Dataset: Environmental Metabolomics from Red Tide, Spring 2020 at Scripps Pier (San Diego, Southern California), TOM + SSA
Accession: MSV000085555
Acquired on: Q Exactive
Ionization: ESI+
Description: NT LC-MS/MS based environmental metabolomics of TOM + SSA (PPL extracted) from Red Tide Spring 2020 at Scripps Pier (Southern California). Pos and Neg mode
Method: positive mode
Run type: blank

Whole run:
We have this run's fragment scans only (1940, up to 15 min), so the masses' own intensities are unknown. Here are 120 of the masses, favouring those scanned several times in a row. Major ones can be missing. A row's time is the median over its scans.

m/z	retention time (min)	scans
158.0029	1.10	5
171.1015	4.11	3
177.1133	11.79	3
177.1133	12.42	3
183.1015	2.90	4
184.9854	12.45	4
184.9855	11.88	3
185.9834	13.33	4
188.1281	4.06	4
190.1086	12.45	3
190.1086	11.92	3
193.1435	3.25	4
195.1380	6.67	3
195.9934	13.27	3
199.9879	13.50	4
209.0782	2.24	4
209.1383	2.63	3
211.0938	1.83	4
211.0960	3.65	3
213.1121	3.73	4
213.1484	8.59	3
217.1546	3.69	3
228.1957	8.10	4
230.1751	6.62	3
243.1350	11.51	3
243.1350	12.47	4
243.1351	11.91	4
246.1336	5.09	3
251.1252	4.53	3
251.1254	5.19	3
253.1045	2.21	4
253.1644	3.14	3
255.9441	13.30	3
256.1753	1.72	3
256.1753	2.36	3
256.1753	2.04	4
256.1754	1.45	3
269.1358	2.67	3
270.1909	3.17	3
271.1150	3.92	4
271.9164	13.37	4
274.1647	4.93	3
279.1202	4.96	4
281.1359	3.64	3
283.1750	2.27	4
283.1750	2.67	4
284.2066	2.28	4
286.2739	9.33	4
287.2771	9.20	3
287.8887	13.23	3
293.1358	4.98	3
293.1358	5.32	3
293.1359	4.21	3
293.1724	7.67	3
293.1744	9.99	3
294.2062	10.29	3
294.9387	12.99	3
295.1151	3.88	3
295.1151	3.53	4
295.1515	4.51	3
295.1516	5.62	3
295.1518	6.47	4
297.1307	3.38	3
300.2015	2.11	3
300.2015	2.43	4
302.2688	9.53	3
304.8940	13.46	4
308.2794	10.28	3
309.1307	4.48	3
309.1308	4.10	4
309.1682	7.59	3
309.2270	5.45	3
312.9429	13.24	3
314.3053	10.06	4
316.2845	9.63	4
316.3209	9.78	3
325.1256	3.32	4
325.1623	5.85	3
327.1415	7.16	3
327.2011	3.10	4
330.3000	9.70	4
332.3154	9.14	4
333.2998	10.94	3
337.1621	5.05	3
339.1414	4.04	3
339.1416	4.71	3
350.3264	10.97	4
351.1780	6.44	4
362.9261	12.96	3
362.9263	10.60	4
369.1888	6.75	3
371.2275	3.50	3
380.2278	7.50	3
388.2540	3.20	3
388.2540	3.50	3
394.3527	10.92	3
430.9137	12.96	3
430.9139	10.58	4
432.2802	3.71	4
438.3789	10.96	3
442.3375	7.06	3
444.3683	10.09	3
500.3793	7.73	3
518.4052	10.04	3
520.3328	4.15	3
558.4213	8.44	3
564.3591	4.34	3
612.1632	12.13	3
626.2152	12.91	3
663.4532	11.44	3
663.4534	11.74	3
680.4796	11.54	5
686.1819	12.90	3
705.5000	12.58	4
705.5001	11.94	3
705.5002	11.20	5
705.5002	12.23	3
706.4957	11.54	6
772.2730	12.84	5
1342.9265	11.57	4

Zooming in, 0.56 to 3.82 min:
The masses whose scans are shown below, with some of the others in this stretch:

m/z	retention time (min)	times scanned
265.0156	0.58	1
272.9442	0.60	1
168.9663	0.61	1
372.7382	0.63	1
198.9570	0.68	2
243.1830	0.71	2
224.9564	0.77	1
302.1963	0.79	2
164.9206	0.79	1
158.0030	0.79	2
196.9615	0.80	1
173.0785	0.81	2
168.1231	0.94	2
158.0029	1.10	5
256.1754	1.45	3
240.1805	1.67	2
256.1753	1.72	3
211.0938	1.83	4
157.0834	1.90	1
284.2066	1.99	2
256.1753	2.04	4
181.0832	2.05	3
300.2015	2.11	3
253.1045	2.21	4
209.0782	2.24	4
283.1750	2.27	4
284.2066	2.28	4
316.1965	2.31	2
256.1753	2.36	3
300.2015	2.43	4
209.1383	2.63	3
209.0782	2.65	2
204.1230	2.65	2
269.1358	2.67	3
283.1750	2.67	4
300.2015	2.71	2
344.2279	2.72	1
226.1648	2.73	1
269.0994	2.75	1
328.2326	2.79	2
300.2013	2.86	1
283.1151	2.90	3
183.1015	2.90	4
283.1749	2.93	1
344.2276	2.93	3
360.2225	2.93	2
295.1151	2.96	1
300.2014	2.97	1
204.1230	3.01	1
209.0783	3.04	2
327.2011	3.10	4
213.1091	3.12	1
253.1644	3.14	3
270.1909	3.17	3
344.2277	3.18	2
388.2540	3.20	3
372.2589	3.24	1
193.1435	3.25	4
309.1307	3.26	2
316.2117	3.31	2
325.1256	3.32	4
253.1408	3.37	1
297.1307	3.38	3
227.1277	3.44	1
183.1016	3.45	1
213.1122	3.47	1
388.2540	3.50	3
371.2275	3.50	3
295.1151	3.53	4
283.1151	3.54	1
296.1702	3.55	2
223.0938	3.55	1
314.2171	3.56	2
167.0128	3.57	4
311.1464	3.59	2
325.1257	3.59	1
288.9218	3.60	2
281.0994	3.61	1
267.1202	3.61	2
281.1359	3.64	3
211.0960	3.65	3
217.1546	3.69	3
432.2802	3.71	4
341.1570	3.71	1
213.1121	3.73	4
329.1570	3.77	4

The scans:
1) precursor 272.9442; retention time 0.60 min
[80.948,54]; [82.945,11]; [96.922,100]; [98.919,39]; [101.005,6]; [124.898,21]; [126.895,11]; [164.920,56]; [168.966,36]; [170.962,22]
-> Likely inorganic or metal-containing ion.

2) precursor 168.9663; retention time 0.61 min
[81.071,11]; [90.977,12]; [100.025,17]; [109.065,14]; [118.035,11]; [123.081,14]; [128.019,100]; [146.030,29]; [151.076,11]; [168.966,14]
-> No formula scored well. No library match.

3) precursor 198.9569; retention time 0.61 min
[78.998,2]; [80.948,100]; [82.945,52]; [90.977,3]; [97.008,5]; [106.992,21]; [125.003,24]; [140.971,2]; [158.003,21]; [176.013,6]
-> Likely inorganic or metal-containing ion.

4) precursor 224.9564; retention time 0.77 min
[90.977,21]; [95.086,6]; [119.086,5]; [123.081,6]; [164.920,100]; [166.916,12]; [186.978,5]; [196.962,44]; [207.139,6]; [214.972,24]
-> Neutral losses: CO to 196.962. No formula scored well. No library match.

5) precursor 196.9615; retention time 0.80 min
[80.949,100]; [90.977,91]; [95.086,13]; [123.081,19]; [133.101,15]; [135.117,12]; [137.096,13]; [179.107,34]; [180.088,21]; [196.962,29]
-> No formula scored well. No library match.

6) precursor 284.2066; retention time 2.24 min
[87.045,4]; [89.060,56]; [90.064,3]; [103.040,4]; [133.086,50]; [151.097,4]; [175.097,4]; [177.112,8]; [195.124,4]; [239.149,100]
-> Tentatively 3,6,9,12,15-Pentaoxaheptadecan-1-ol, CCOCCOCCOCCOCCOCCO (C12H26O6, [M+NH4]+). Likely class: Organooxygen compounds.
Fragment ions: 87.045 = C4H7O2+ | 89.060 = C4H9O2+ | 133.086 = C6H13O3+ | 151.097 = C6H15O4+ | 239.149 = C10H23O6+ (loss of C2H7N)
Possible structures for C12H26O6 [M+NH4]+ (probability): 3,6,9,12,15-Pentaoxaheptadecan-1-ol, CCOCCOCCOCCOCCOCCO (0.54) | none of these (0.46)

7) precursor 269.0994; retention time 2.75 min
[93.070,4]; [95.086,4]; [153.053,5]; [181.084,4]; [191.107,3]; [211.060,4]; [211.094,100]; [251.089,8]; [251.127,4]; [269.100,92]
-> Tentative composition C17H17OS+. The call may need more than this one scan.

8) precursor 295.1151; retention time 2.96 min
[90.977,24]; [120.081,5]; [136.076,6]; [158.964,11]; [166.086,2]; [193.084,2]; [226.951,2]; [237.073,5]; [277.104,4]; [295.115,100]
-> By mass alone: 136.076 C8H10NO+, 120.081 C8H10N+. Often a marker: 136.076 (tyrosine immonium), 120.081 (phenylalanine immonium); isomers are possible. No formula scored well. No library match.

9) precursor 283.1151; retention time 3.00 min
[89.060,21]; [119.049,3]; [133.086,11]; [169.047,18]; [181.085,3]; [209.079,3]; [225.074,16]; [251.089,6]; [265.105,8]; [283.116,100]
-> Likely formula C12H20O6 ([M+Na]+, ion C12H20NaO6+).
Fragment ions: 89.060 = C4H9O2+ | 119.049 = C8H7O+ | 133.086 = C6H13O3+ | 169.047 = C6H10NaO4+ | 181.085 = C8H14NaO3+ | 209.079 = C9H14NaO4+ (loss of C3H6O2) | 225.074 = C9H14NaO5+ (loss of C3H6O) | 251.089 = C11H16NaO5+ (loss of CH4O) | 265.105 = C12H18NaO5+ (loss of H2O) | 283.116 = precursor

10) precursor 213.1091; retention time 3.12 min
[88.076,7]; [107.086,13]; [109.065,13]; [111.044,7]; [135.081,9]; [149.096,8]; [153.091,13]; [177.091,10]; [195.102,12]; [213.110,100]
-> Tentative composition C9H18NaO4+. This ion alone may not settle the call.
Fragment ions: 107.086 = C8H11+ | 109.065 = C7H9O+ | 111.044 = C6H7O2+ | 135.081 = C9H11O+ | 153.091 = C9H13O2+ | 213.110 = precursor

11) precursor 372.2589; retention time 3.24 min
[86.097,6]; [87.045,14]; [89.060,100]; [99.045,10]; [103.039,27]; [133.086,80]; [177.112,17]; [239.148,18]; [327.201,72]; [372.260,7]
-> Likely formula C16H34O8 ([M+NH4]+, ion C16H38NO8+). Likely class: Organooxygen compounds.
Fragment ions: 87.045 = C4H7O2+ | 89.060 = C4H9O2+ | 99.045 = C5H7O2+ | 103.039 = C4H7O3+ | 133.086 = C6H13O3+ | 177.112 = C8H17O4+ | 327.201 = C14H31O8+ (loss of C2H7N) | 372.260 = precursor

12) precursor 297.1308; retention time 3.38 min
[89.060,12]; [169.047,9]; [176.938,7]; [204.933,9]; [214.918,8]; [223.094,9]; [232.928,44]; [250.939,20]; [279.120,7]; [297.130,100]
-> Tentative composition C13H22NaO6+.

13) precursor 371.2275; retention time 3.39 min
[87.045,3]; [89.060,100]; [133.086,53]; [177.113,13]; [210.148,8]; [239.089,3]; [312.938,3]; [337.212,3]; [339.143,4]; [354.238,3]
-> Likely Octaethylene glycol, OCCOCCOCCOCCOCCOCCOCCOCCO (C16H34O9, [M+H]+). Likely class: Organooxygen compounds.
Fragment ions: 89.060 = C4H9O2+ (*CCOCCO) | 133.086 = C6H13O3+ (*CCOCCOCCO) | 177.113 = C8H17O4+ (*CCOCCOCCOCCO)
Possible structures for C16H34O9 [M+H]+ (probability): Octaethylene glycol, OCCOCCOCCOCCOCCOCCOCCOCCO (0.90) | none of these (0.10)

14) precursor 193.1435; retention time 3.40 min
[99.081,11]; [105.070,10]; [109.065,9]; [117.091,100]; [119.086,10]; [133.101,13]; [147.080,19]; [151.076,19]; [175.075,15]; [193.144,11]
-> Likely formula C9H20O4 ([M+H]+, ion C9H21O4+).
Fragment ions: 99.081 = C6H11O+ | 105.070 = C8H9+ | 109.065 = C7H9O+ | 117.091 = C6H13O2+ (loss of C3H8O2) | 193.144 = precursor

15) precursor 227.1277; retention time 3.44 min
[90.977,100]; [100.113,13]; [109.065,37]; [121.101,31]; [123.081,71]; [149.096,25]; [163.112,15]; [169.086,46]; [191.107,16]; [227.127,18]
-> Likely formula C12H18O4 ([M+H]+, ion C12H19O4+).
Fragment ions: 109.065 = C7H9O+ | 121.101 = C9H13+ | 123.081 = C8H11O+ | 149.096 = C10H13O+ (loss of C2H6O3) | 163.112 = C11H15O+ (loss of CH2O2 + H2O) | 169.086 = C9H13O3+ (loss of C3H6O) | 191.107 = C12H15O2+ (loss of 2 H2O) | 227.127 = precursor

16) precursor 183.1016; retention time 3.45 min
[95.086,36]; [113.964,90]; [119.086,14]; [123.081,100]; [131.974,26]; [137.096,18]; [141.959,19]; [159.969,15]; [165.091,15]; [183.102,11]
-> Likely formula C10H14O3 ([M+H]+, ion C10H15O3+).
Fragment ions: 95.086 = C7H11+ (loss of C3H4O3) | 119.086 = C9H11+ (loss of CH2O2 + H2O) | 123.081 = C8H11O+ (loss of C2H4O2) | 137.096 = C9H13O+ (loss of CH2O2) | 165.091 = C10H13O2+ (loss of H2O) | 183.102 = precursor

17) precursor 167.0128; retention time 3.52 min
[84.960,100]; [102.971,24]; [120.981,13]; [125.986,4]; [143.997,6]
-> Likely inorganic or metal-containing ion.

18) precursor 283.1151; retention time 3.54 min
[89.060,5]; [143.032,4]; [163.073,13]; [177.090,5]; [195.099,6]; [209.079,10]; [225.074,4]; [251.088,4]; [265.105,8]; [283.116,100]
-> Likely formula C12H20O6 ([M+Na]+, ion C12H20NaO6+).
Fragment ions: 89.060 = C4H9O2+ | 143.032 = C4H8NaO4+ | 163.073 = C8H12NaO2+ | 195.099 = C9H16NaO3+ (loss of C3H4O3) | 209.079 = C9H14NaO4+ (loss of C3H6O2) | 225.074 = C9H14NaO5+ (loss of C3H6O) | 265.105 = C12H18NaO5+ (loss of H2O) | 283.116 = precursor

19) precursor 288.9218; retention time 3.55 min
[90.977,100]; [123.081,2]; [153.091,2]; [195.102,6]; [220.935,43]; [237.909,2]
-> Likely inorganic or metal-containing ion. This scan alone may not settle the call.

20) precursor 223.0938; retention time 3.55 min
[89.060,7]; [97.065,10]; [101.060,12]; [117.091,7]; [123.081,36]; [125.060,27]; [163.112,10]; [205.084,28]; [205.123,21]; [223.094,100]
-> Likely formula C10H16O4 ([M+Na]+, ion C10H16NaO4+). This scan alone may not settle the call.
Fragment ions: 89.060 = C4H9O2+ | 97.065 = C6H9O+ | 101.060 = C5H9O2+ | 117.091 = C6H13O2+ | 123.081 = C8H11O+ | 125.060 = C7H9O2+ (loss of C3H7NaO2) | 205.084 = C10H14NaO3+ (loss of H2O) | 223.094 = precursor
Possible structures for C10H16O4 [M+Na]+ (probability): Camphoric acid, CC1(C(=O)O)CCC(C(=O)O)C1(C)C (0.08) | none of these (0.92)

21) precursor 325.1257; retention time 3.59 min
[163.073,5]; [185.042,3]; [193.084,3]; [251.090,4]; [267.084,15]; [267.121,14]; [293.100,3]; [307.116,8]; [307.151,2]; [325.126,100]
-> Likely formula C14H22O7 ([M+Na]+, ion C14H22NaO7+).
Fragment ions: 163.073 = C8H12NaO2+ | 185.042 = C6H10NaO5+ | 193.084 = C9H14NaO3+ | 251.090 = C11H16NaO5+ (loss of C3H6O2) | 267.084 = C11H16NaO6+ (loss of C3H6O) | 267.121 = C12H20NaO5+ (loss of C2H2O2) | 293.100 = C13H18NaO6+ (loss of CH4O) | 307.116 = C14H20NaO6+ (loss of H2O) | 325.126 = precursor

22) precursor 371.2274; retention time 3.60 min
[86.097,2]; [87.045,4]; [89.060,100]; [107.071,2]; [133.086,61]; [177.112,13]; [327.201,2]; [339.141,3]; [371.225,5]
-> [M+H]+ of C16H34O9: Octaethylene glycol, OCCOCCOCCOCCOCCOCCOCCOCCO. Likely class: Organooxygen compounds.
Fragment ions: 89.060 = C4H9O2+ (*CCOCCO) | 133.086 = C6H13O3+ (*CCOCCOCCO) | 177.112 = C8H17O4+ (*CCOCCOCCOCCO) | 371.225 = precursor
Possible structures for C16H34O9 [M+H]+ (probability): Octaethylene glycol, OCCOCCOCCOCCOCCOCCOCCOCCO (0.92) | none of these (0.08)

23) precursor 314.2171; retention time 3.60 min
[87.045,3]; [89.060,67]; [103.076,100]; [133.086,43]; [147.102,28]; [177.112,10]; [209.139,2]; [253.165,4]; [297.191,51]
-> Likely hexaethylene glycol monomethyl ether, COCCOCCOCCOCCOCCOCCO (C13H28O7, [M+NH4]+). Likely class: Organooxygen compounds.
Fragment ions: 89.060 = C4H9O2+ | 103.076 = C5H11O2+ (*CCOCCOC) | 133.086 = C6H13O3+ | 147.102 = C7H15O3+ (*CCOCCOCCOC) | 297.191 = C13H29O7+ (loss of NH3)
Possible structures for C13H28O7 [M+NH4]+ (probability): hexaethylene glycol monomethyl ether, COCCOCCOCCOCCOCCOCCO (0.80) | none of these (0.20)

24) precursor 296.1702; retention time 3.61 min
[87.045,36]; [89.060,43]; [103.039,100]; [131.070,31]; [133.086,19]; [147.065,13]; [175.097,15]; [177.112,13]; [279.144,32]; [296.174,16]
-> Tentatively 1,4,7,10,13,16-hexaoxacyclooctadecan-2-one, O=C1COCCOCCOCCOCCOCCO1 (C12H22O7, [M+NH4]+).
Fragment ions: 87.045 = C4H7O2+ | 89.060 = C4H9O2+ | 103.039 = C4H7O3+ | 131.070 = C6H11O3+ | 133.086 = C6H13O3+ | 147.065 = C6H11O4+ | 175.097 = C8H15O4+ | 177.112 = C8H17O4+ | 296.174 = precursor
Possible structures for C12H22O7 [M+NH4]+ (probability): 1,4,7,10,13,16-hexaoxacyclooctadecan-2-one, O=C1COCCOCCOCCOCCOCCO1 (0.66) | none of these (0.34)

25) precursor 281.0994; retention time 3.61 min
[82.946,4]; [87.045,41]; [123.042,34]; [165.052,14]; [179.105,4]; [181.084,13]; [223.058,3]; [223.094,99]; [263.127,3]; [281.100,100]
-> Likely formula C12H18O6 ([M+Na]+, ion C12H18NaO6+).
Fragment ions: 87.045 = C4H7O2+ | 123.042 = C5H8NaO2+ | 165.052 = C7H10NaO3+ | 181.084 = C8H14NaO3+ | 223.094 = C10H16NaO4+ (loss of C2H2O2) | 281.100 = precursor

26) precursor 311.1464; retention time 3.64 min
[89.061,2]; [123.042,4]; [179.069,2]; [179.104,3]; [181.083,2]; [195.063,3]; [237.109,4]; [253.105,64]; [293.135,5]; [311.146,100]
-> Likely formula C14H24O6 ([M+Na]+, ion C14H24NaO6+).
Fragment ions: 123.042 = C5H8NaO2+ | 179.104 = C9H16NaO2+ | 195.063 = C8H12NaO4+ | 253.105 = C11H18NaO5+ (loss of C3H6O) | 311.146 = precursor

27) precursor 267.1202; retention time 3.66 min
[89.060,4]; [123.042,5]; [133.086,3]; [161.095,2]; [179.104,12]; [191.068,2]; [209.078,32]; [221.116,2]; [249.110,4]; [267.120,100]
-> Likely formula C12H20O5 ([M+Na]+, ion C12H20NaO5+).
Fragment ions: 89.060 = C4H9O2+ | 123.042 = C5H8NaO2+ | 133.086 = C6H13O3+ | 161.095 = C9H14NaO+ | 179.104 = C9H16NaO2+ (loss of C3H4O3) | 191.068 = C9H12NaO3+ (loss of C3H8O2) | 209.078 = C9H14NaO4+ (loss of C3H6O) | 221.116 = C11H18NaO3+ (loss of CH2O2) | 249.110 = C12H18NaO4+ (loss of H2O) | 267.120 = precursor

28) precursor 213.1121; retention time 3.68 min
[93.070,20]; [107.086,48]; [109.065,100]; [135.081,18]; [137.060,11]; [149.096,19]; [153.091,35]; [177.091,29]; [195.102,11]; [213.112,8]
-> Likely formula C11H16O4 ([M+H]+, ion C11H17O4+).
Fragment ions: 93.070 = C7H9+ | 107.086 = C8H11+ | 109.065 = C7H9O+ | 135.081 = C9H11O+ (loss of C2H6O3) | 137.060 = C8H9O2+ (loss of C3H8O2) | 149.096 = C10H13O+ (loss of CH2O2 + H2O) | 153.091 = C9H13O2+ (loss of C2H4O2) | 177.091 = C11H13O2+ (loss of 2 H2O) | 195.102 = C11H15O3+ (loss of H2O) | 213.112 = precursor

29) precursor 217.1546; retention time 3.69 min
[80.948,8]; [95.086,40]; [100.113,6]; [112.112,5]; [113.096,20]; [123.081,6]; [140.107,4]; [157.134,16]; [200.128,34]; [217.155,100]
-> Likely formula C10H20N2O3 ([M+H]+, ion C10H21N2O3+).
Fragment ions: 95.086 = C7H11+ | 100.113 = C6H14N+ | 112.112 = C7H14N+ | 113.096 = C7H13O+ | 123.081 = C8H11O+ | 140.107 = C8H14NO+ (loss of C2H7NO2) | 157.134 = C8H17N2O+ (loss of C2H4O2) | 200.128 = C10H18NO3+ (loss of NH3) | 217.155 = precursor

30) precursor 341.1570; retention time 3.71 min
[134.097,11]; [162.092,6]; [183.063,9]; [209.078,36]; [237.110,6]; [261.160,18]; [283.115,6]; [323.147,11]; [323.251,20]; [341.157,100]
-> Tentative composition C15H26NaO7+. This scan alone may not settle the call.
Fragment ions: 183.063 = C7H12NaO4+ | 209.078 = C9H14NaO4+ | 237.110 = C11H18NaO4+ | 283.115 = C12H20NaO6+ (loss of C3H6O) | 323.147 = C15H24NaO6+ (loss of H2O) | 341.157 = precursor

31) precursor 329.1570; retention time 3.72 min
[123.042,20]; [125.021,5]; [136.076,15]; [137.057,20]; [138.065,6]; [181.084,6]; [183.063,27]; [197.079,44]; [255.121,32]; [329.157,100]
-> Likely formula C14H26O7 ([M+Na]+, ion C14H26NaO7+).
Fragment ions: 123.042 = C5H8NaO2+ | 125.021 = C4H6NaO3+ | 137.057 = C6H10NaO2+ | 181.084 = C8H14NaO3+ | 183.063 = C7H12NaO4+ | 197.079 = C8H14NaO4+ | 255.121 = C11H20NaO5+ (loss of C3H6O2) | 329.157 = precursor

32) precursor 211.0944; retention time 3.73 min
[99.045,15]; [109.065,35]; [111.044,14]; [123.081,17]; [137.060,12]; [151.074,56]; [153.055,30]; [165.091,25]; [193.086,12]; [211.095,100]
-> Tentative composition C9H16NaO4+. The call may need more than this one scan.
Fragment ions: 99.045 = C5H7O2+ | 109.065 = C7H9O+ | 111.044 = C6H7O2+ | 123.081 = C8H11O+ | 137.060 = C8H9O2+ | 151.074 = C7H12NaO2+ (loss of C2H4O2) | 211.095 = precursor

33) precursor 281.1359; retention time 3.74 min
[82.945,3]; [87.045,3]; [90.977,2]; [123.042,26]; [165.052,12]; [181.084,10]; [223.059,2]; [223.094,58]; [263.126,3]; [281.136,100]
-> Likely formula C13H22O5 ([M+Na]+, ion C13H22NaO5+).
Fragment ions: 87.045 = C4H7O2+ | 123.042 = C5H8NaO2+ | 165.052 = C7H10NaO3+ | 181.084 = C8H14NaO3+ | 223.059 = C9H12NaO5+ (loss of C4H10) | 223.094 = C10H16NaO4+ (loss of C3H6O) | 263.126 = C13H20NaO4+ (loss of H2O) | 281.136 = precursor

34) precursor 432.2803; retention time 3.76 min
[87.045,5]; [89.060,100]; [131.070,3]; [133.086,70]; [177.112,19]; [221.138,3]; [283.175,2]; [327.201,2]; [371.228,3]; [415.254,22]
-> Likely Nonaethylene glycol, OCCOCCOCCOCCOCCOCCOCCOCCOCCO (C18H38O10, [M+NH4]+). Likely class: Organooxygen compounds.
Fragment ions: 87.045 = C4H7O2+ | 89.060 = C4H9O2+ (*CCOCCO) | 133.086 = C6H13O3+ (*CCOCCOCCO) | 177.112 = C8H17O4+ (*CCOCCOCCOCCO) | 415.254 = C18H39O10+ (loss of NH3)
Possible structures for C18H38O10 [M+NH4]+ (probability): Nonaethylene glycol, OCCOCCOCCOCCOCCOCCOCCOCCOCCO (0.88) | none of these (0.12)

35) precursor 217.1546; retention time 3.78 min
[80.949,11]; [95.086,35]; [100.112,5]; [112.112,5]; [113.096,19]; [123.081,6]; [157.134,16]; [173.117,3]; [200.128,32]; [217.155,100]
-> Likely formula C10H20N2O3 ([M+H]+, ion C10H21N2O3+).
Fragment ions: 95.086 = C7H11+ | 100.112 = C6H14N+ | 112.112 = C7H14N+ | 113.096 = C7H13O+ | 123.081 = C8H11O+ | 157.134 = C8H17N2O+ (loss of C2H4O2) | 173.117 = C9H17O3+ (loss of CH4N2) | 200.128 = C10H18NO3+ (loss of NH3) | 217.155 = precursor

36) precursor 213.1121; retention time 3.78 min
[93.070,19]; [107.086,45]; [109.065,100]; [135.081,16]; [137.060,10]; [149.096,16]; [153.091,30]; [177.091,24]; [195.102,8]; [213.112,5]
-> Likely formula C11H16O4 ([M+H]+, ion C11H17O4+).
Fragment ions: 93.070 = C7H9+ | 107.086 = C8H11+ | 109.065 = C7H9O+ | 135.081 = C9H11O+ (loss of C2H6O3) | 137.060 = C8H9O2+ (loss of C3H8O2) | 149.096 = C10H13O+ (loss of CH2O2 + H2O) | 153.091 = C9H13O2+ (loss of C2H4O2) | 177.091 = C11H13O2+ (loss of 2 H2O) | 195.102 = C11H15O3+ (loss of H2O) | 213.112 = precursor

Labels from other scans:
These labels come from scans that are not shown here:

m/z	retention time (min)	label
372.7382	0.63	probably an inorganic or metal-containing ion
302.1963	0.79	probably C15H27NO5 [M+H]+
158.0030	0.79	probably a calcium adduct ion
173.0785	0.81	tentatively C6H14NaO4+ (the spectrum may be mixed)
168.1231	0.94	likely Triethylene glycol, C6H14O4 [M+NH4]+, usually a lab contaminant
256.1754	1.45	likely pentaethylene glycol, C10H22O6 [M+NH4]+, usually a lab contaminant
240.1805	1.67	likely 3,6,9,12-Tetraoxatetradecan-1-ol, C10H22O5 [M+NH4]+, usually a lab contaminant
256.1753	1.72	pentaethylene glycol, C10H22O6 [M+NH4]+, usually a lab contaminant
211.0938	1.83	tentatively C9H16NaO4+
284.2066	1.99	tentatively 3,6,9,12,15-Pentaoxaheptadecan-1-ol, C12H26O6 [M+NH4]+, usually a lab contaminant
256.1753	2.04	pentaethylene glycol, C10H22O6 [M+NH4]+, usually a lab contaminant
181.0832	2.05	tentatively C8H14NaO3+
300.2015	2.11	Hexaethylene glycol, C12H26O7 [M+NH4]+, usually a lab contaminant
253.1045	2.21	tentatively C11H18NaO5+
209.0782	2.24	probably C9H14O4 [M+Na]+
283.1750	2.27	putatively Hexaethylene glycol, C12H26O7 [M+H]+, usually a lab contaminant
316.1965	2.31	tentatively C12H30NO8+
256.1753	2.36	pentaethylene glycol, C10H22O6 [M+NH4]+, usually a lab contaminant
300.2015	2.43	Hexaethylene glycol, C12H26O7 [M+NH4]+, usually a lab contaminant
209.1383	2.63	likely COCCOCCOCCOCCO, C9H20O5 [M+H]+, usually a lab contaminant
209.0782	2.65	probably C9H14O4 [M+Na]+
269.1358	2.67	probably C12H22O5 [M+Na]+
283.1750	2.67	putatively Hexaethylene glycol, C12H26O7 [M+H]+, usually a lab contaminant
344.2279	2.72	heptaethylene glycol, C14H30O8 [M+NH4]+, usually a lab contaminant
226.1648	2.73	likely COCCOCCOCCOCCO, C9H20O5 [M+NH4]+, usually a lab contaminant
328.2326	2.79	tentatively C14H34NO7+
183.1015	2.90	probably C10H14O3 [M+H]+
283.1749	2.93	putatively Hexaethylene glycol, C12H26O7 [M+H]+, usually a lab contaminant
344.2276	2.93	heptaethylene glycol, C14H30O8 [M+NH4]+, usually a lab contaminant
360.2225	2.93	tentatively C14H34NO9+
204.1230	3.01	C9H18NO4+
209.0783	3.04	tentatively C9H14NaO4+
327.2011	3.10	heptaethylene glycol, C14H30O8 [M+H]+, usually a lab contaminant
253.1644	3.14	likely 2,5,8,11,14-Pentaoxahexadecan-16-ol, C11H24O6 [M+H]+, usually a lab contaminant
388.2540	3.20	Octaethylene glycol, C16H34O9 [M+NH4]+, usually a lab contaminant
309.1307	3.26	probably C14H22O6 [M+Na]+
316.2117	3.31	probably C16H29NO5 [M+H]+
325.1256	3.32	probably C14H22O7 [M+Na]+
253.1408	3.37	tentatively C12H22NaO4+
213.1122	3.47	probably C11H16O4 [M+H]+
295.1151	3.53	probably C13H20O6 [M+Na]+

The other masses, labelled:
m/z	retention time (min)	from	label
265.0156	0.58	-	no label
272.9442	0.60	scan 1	probably an inorganic or metal-containing ion
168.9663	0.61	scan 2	no label
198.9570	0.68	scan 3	probably an inorganic or metal-containing ion
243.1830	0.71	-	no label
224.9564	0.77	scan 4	no label
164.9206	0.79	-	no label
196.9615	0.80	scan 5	no label
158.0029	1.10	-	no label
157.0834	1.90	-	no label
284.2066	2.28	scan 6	tentatively 3,6,9,12,15-Pentaoxaheptadecan-1-ol, C12H26O6 [M+NH4]+, usually a lab contaminant
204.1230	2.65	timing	probably [M+NH4]+ of the molecule that gives 209.0782 (C9H14O4)
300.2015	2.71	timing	probably [M+NH4]+ of the molecule that gives 283.1750 (putatively Hexaethylene glycol), usually a lab contaminant
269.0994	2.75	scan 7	tentatively C17H17OS+
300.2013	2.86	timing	probably [M+NH4]+ of the molecule that gives 283.1749 (putatively Hexaethylene glycol), usually a lab contaminant
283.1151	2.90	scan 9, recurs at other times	probably C12H20O6 [M+Na]+ (perhaps background, or a peak's tail)
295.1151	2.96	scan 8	no label
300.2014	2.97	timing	probably [M+NH4]+ of the molecule that gives 283.1749 (putatively Hexaethylene glycol), usually a lab contaminant
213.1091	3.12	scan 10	tentatively C9H18NaO4+
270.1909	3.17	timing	probably [M+NH4]+ of the molecule that gives 253.1644 (likely 2,5,8,11,14-Pentaoxahexadecan-16-ol), usually a lab contaminant
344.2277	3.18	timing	probably [M+NH4]+ of the molecule that gives 327.2011 (heptaethylene glycol), usually a lab contaminant
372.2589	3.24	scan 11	probably C16H34O8 [M+NH4]+
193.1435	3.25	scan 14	probably C9H20O4 [M+H]+
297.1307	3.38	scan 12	tentatively C13H22NaO6+
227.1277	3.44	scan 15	probably C12H18O4 [M+H]+
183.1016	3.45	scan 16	probably C10H14O3 [M+H]+
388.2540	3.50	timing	probably [M+NH4]+ of the molecule that gives 371.2275 (likely Octaethylene glycol), usually a lab contaminant
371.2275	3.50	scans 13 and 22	likely Octaethylene glycol, C16H34O9 [M+H]+, usually a lab contaminant
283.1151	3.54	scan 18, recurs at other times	probably C12H20O6 [M+Na]+ (perhaps background, or a peak's tail)
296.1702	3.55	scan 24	tentatively 1,4,7,10,13,16-hexaoxacyclooctadecan-2-one, C12H22O7 [M+NH4]+, usually a lab contaminant
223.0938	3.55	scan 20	probably C10H16O4 [M+Na]+
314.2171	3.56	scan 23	likely hexaethylene glycol monomethyl ether, C13H28O7 [M+NH4]+, usually a lab contaminant
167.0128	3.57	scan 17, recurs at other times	probably an inorganic or metal-containing ion (perhaps background, or a peak's tail)
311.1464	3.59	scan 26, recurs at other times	probably C14H24O6 [M+Na]+ (perhaps background, or a peak's tail)
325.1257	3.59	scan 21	probably C14H22O7 [M+Na]+
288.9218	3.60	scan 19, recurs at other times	probably an inorganic or metal-containing ion (perhaps background, or a peak's tail)
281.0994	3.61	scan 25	probably C12H18O6 [M+Na]+
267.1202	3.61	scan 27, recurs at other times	probably C12H20O5 [M+Na]+ (perhaps background, or a peak's tail)
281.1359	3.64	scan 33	probably C13H22O5 [M+Na]+
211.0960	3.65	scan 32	tentatively C9H16NaO4+
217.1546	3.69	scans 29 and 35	probably C10H20N2O3 [M+H]+
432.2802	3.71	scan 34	likely Nonaethylene glycol, C18H38O10 [M+NH4]+, usually a lab contaminant
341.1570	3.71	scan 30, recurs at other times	tentatively C15H26NaO7+ (perhaps background, or a peak's tail)
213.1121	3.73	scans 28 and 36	probably C11H16O4 [M+H]+
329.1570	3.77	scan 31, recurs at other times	probably C14H26O7 [M+Na]+ (perhaps background, or a peak's tail)

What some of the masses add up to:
- At 2.65 min, 2 masses probably come from one molecule, C9H14O4: 209.0782 [M+Na]+ and 204.1230 [M+NH4]+.
- At 2.67 min, 2 masses probably come from one molecule, putatively Hexaethylene glycol (C12H26O7), usually a lab contaminant: 283.1750 [M+H]+ and 300.2015 [M+NH4]+.
- At 2.93 min, 3 masses probably come from one molecule, putatively Hexaethylene glycol (C12H26O7), usually a lab contaminant: 283.1749 [M+H]+, 300.2013 [M+NH4]+ and 300.2014 [M+NH4]+.
- At 3.10 min, 2 masses probably come from one molecule, heptaethylene glycol (C14H30O8), usually a lab contaminant: 327.2011 [M+H]+ and 344.2277 [M+NH4]+.
- At 3.14 min, 2 masses probably come from one molecule, likely 2,5,8,11,14-Pentaoxahexadecan-16-ol (C11H24O6), usually a lab contaminant: 253.1644 [M+H]+ and 270.1909 [M+NH4]+.
- At 3.50 min, 2 masses probably come from one molecule, likely Octaethylene glycol (C16H34O9), usually a lab contaminant: 371.2275 [M+H]+ and 388.2540 [M+NH4]+.